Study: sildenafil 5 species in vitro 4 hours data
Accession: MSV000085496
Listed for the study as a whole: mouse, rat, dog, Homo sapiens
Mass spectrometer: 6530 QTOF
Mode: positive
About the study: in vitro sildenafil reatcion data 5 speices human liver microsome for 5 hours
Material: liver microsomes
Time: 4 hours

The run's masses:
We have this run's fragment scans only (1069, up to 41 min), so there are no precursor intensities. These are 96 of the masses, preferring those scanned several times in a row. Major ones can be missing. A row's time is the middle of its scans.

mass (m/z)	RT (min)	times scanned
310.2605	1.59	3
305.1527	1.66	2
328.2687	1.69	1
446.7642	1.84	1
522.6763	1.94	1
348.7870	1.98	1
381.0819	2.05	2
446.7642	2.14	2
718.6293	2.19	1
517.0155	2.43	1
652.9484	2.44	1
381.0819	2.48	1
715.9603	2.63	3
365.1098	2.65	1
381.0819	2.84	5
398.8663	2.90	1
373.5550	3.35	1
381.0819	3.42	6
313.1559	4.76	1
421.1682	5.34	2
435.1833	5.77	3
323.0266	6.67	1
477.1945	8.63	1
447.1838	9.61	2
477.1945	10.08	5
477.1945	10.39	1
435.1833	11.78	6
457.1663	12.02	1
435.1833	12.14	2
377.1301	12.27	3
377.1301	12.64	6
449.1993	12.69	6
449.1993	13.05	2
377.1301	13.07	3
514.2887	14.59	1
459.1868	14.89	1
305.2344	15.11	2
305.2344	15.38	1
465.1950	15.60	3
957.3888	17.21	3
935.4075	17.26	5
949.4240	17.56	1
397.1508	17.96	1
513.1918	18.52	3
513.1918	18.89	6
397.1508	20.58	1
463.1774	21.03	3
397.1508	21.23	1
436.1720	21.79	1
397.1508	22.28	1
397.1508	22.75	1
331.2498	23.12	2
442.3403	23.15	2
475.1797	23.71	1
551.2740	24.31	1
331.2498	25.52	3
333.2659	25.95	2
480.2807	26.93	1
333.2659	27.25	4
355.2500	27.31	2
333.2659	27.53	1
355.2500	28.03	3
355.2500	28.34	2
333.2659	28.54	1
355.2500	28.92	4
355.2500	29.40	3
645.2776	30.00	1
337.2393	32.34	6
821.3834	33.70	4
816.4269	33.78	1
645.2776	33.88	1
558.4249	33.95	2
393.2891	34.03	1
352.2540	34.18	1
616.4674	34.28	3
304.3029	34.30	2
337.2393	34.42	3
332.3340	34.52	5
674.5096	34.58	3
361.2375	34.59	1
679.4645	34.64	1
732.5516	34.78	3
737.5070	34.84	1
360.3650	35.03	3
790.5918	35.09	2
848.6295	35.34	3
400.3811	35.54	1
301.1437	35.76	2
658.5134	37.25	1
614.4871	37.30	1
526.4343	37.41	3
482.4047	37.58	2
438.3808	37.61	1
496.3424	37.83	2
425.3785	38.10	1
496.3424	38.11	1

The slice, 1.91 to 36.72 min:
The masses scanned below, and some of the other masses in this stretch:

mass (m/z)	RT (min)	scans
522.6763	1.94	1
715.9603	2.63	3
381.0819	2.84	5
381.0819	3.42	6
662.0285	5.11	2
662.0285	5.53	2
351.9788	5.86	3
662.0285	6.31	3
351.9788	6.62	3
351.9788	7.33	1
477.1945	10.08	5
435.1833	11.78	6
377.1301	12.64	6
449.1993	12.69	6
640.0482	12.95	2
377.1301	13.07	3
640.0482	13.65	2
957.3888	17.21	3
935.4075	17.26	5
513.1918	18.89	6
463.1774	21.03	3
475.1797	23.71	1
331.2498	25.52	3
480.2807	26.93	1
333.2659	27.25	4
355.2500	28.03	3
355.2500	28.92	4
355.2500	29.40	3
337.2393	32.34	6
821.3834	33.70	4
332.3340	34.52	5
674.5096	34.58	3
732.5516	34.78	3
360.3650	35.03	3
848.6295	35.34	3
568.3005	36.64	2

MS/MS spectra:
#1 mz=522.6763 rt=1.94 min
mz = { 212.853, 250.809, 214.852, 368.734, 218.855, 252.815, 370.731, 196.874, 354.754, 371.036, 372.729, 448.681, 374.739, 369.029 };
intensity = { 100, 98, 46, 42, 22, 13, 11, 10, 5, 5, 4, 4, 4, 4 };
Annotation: Reads as inorganic or metal-containing ion. (p = 0.80)

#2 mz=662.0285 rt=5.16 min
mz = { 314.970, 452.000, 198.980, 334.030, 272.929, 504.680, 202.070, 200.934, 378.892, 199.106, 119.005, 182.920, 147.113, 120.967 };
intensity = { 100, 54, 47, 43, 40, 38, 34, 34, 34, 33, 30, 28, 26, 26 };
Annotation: Ion formula probably C15H24N5NaO17P3+. (p = 0.57).
Assigned peaks:
- m/z 147.113 C6H15N2O2+
- m/z 199.106 C7H16N2NaO3+
Candidates for C15H24N5O17P3 [M+Na]+, with the chance of each:
- ADP-ribose 1''-phosphate, Nc1ncnc2c1ncn2C1OC(COP(=O)(O)OP(=O)(O)OCC2OC(OP(=O)(O)O)C(O)C2O)C(O)C1O, p=15%
- ADP-ribose 2'-phosphate, Nc1ncnc2c1ncn2C1OC(COP(=O)(O)OP(=O)(O)OC2OC(CO)C(O)C2O)C(O)C1OP(=O)(O)O, p=7%
- Nc1ncnc2c1ncn2C1OC(COP(=O)(O)OP(=O)(O)OCC2OC(O)C(O)C2O)C(O)C1OP(=O)(O)O, p=5%
- Nc1ncnc2c1ncn2C1OC(COP(=O)(O)OP(=O)(O)OCC(O)C(O)C(O)C=O)C(O)C1OP(=O)(O)O, p=4%
- Nc1ncnc2c1ncn2C1OC(COP(=O)(O)OP(=O)(O)O)C(O)C1OC1OC(COP(=O)(O)O)C(O)C1O, p=3%
- not listed, p=66%

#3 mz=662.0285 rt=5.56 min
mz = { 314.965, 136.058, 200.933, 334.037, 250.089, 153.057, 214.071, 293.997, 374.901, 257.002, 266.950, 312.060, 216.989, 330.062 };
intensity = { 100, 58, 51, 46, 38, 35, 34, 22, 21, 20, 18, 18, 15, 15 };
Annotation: Ion formula probably C15H24N5NaO17P3+. (p = 0.57).
Candidates for C15H24N5O17P3 [M+Na]+, with the chance of each:
- ADP-ribose 1''-phosphate, Nc1ncnc2c1ncn2C1OC(COP(=O)(O)OP(=O)(O)OCC2OC(OP(=O)(O)O)C(O)C2O)C(O)C1O, p=15%
- ADP-ribose 2'-phosphate, Nc1ncnc2c1ncn2C1OC(COP(=O)(O)OP(=O)(O)OC2OC(CO)C(O)C2O)C(O)C1OP(=O)(O)O, p=9%
- Nc1ncnc2c1ncn2C1OC(COP(=O)(O)OP(=O)(O)OCC2OC(O)C(O)C2O)C(O)C1OP(=O)(O)O, p=7%
- Nc1ncnc2c1ncn2C1OC(COP(=O)(O)OP(=O)(O)OCC(O)C(O)C(O)C=O)C(O)C1OP(=O)(O)O, p=4%
- not listed, p=65%

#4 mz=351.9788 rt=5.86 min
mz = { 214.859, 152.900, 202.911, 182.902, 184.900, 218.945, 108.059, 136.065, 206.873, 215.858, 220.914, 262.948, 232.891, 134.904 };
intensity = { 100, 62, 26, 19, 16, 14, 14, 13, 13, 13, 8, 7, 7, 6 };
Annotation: Reads as inorganic or metal-containing ion. (p = 0.65)

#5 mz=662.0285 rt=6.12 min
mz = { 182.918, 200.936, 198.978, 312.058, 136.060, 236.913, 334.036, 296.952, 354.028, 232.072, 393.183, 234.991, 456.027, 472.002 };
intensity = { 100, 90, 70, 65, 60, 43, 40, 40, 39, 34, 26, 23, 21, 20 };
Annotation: Ion formula probably C15H24N5NaO17P3+. (p = 0.58). Class: Purine nucleotides.
Assigned peaks:
- m/z 200.936 C2H3O7P2+
Candidates for C15H24N5O17P3 [M+Na]+, with the chance of each:
- ADP-ribose 1''-phosphate, Nc1ncnc2c1ncn2C1OC(COP(=O)(O)OP(=O)(O)OCC2OC(OP(=O)(O)O)C(O)C2O)C(O)C1O, p=15%
- Nc1ncnc2c1ncn2C1OC(COP(=O)(O)OP(=O)(O)OCC2OC(O)C(O)C2O)C(O)C1OP(=O)(O)O, p=9%
- ADP-ribose 2'-phosphate, Nc1ncnc2c1ncn2C1OC(COP(=O)(O)OP(=O)(O)OC2OC(CO)C(O)C2O)C(O)C1OP(=O)(O)O, p=8%
- Nc1ncnc2c1ncn2C1OC(COP(=O)(O)OP(=O)(O)OCC(O)C(O)C(O)C=O)C(O)C1OP(=O)(O)O, p=4%
- not listed, p=64%

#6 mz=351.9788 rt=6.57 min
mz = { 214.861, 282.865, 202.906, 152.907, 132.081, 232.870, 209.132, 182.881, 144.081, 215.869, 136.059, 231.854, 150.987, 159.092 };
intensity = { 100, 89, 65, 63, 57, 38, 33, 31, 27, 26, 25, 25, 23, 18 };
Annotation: Reads as inorganic or metal-containing ion. (p = 0.65)

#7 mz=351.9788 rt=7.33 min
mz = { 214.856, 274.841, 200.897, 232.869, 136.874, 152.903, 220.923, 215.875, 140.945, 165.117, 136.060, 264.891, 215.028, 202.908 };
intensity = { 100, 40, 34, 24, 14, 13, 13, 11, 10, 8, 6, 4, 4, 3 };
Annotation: Reads as inorganic or metal-containing ion. (p = 0.65)

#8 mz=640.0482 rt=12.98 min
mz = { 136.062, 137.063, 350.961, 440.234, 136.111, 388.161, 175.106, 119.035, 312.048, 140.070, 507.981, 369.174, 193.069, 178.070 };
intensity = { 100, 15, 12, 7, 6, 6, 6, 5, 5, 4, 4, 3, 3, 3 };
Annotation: Ion C15H25N5O17P3+, likely [M+H]+ of C15H24N5O17P3; structure open. (p = 0.74).
Assigned peaks:
- m/z 119.035 C4H7O4+
- m/z 136.062 C5H6N5+

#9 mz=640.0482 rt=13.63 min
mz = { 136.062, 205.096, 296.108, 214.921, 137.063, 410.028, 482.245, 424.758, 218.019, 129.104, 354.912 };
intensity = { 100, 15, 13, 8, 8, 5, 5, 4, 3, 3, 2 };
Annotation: Ion formula probably C15H25N5O17P3+. (p = 0.57). Class: Purine nucleotides.
Assigned peaks:
- m/z 136.062 C5H6N5+
- m/z 205.096 C9H11N5O+•
- m/z 410.028 C10H14N5O9P2+
Candidates for C15H24N5O17P3 [M+H]+, with the chance of each:
- ADP-ribose 1''-phosphate, Nc1ncnc2c1ncn2C1OC(COP(=O)(O)OP(=O)(O)OCC2OC(OP(=O)(O)O)C(O)C2O)C(O)C1O, p=8%
- ADP-ribose 2'-phosphate, Nc1ncnc2c1ncn2C1OC(COP(=O)(O)OP(=O)(O)OC2OC(CO)C(O)C2O)C(O)C1OP(=O)(O)O, p=7%
- Nc1ncnc2c1ncn2C1OC(COP(=O)(O)OP(=O)(O)OCC2OC(O)C(O)C2O)C(O)C1OP(=O)(O)O, p=3%
- not listed, p=82%

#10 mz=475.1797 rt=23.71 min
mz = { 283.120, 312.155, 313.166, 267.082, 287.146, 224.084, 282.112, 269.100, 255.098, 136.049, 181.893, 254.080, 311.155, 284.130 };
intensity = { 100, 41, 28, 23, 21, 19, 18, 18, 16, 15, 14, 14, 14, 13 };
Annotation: Tentatively CCCc1nc(C)c2c(=O)[nH]c(-c3cc(S(=O)(=O)N4CCNC(=O)C4)ccc3OCC)nn12 (C21H26N6O5S, [M+H]+). (p = 0.69).
Assigned peaks:
- m/z 255.098 C11H15N2O5+
- m/z 282.112 C9H20N3O5S+
- m/z 284.130 C17H18NO3+
- m/z 311.155 C14H23N4O2S+
Candidates for C21H26N6O5S [M+H]+, with the chance of each:
- CCCc1nc(C)c2c(=O)[nH]c(-c3cc(S(=O)(=O)N4CCNC(=O)C4)ccc3OCC)nn12, p=69%
- not listed, p=31%

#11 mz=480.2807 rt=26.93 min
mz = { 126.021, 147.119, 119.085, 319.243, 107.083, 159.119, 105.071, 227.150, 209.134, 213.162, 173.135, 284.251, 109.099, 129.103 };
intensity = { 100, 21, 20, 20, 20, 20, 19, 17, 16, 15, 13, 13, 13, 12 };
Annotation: The ion is C26H42NO5S+.

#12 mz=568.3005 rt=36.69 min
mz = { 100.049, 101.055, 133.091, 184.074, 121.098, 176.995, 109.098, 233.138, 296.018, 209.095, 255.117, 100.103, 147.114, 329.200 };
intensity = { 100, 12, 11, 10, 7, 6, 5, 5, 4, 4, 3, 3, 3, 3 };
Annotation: Ion formula probably C25H46NO13+. This spectrum alone may not be enough to confirm it. Much of the strong signal is not assigned to this ion.

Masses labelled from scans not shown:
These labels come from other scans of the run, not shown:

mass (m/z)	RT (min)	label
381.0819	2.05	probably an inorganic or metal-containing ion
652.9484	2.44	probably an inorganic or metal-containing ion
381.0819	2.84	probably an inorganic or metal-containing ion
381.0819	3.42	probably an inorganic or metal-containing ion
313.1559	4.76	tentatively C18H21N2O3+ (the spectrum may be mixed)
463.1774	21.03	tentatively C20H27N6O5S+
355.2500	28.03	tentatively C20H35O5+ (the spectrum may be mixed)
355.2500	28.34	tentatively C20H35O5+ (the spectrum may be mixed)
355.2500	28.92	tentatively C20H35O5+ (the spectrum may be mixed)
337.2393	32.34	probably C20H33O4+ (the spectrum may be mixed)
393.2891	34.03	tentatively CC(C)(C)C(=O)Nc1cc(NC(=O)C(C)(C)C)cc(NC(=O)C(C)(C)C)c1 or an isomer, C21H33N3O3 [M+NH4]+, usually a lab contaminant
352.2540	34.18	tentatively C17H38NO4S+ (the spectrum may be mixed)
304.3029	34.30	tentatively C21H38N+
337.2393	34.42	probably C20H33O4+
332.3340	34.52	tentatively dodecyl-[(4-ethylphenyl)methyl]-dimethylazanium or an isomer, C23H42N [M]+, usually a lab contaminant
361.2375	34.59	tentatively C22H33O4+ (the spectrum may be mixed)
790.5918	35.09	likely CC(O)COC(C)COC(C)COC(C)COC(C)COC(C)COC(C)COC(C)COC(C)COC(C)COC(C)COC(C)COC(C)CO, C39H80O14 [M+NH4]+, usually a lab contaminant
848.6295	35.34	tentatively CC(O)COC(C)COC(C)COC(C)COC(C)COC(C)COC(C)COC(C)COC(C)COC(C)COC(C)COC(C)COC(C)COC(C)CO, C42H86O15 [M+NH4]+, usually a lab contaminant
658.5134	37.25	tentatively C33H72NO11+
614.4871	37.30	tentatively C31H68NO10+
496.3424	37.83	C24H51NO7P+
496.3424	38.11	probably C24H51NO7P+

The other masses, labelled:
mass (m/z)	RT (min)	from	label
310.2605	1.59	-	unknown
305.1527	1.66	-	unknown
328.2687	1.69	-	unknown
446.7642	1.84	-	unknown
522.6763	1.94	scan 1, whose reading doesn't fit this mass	unknown
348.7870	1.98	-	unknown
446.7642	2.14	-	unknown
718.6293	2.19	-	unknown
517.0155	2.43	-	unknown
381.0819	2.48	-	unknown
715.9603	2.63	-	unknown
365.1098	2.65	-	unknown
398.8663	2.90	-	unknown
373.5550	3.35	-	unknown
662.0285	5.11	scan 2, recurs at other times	tentatively C15H24N5NaO17P3+ (perhaps background, or a peak's tail)
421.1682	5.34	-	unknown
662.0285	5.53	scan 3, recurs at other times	tentatively C15H24N5NaO17P3+ (perhaps background, or a peak's tail)
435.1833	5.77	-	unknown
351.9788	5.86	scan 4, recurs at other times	probably an inorganic or metal-containing ion (perhaps background, or a peak's tail)
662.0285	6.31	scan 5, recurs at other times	tentatively C15H24N5NaO17P3+ (perhaps background, or a peak's tail)
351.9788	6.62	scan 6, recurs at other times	probably an inorganic or metal-containing ion (perhaps background, or a peak's tail)
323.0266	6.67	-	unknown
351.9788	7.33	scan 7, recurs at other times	probably an inorganic or metal-containing ion (perhaps background, or a peak's tail)
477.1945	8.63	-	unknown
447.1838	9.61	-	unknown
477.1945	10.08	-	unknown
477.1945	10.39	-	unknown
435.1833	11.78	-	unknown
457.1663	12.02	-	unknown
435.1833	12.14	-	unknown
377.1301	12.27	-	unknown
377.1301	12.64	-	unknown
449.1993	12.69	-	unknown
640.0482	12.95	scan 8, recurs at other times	probably C15H24N5O17P3 [M+H]+ (perhaps background, or a peak's tail)
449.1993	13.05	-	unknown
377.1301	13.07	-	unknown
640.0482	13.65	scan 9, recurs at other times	tentatively C15H25N5O17P3+ (perhaps background, or a peak's tail)
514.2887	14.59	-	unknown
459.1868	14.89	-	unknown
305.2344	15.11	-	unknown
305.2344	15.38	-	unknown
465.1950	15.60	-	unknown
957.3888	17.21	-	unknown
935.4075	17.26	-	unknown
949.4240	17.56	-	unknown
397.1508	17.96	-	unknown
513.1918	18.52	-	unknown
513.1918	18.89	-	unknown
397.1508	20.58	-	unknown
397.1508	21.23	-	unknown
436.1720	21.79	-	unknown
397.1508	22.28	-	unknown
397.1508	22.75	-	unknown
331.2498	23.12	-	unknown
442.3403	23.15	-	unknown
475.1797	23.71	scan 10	tentatively CCCc1nc(C)c2c(=O)[nH]c(-c3cc(S(=O)(=O)N4CCNC(=O)C4)ccc3OCC)nn12, C21H26N6O5S [M+H]+
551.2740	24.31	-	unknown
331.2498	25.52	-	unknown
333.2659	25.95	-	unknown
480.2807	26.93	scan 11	probably C26H42NO5S+
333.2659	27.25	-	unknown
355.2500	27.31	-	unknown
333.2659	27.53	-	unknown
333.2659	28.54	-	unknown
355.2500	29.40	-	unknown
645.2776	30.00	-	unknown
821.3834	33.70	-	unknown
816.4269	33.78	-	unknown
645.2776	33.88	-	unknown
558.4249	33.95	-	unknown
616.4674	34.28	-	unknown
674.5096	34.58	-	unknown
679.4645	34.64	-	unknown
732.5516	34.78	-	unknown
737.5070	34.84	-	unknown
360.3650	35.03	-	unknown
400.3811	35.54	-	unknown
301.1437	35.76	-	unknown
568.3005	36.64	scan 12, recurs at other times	tentatively C25H46NO13+ (the spectrum may be mixed) (perhaps background, or a peak's tail)
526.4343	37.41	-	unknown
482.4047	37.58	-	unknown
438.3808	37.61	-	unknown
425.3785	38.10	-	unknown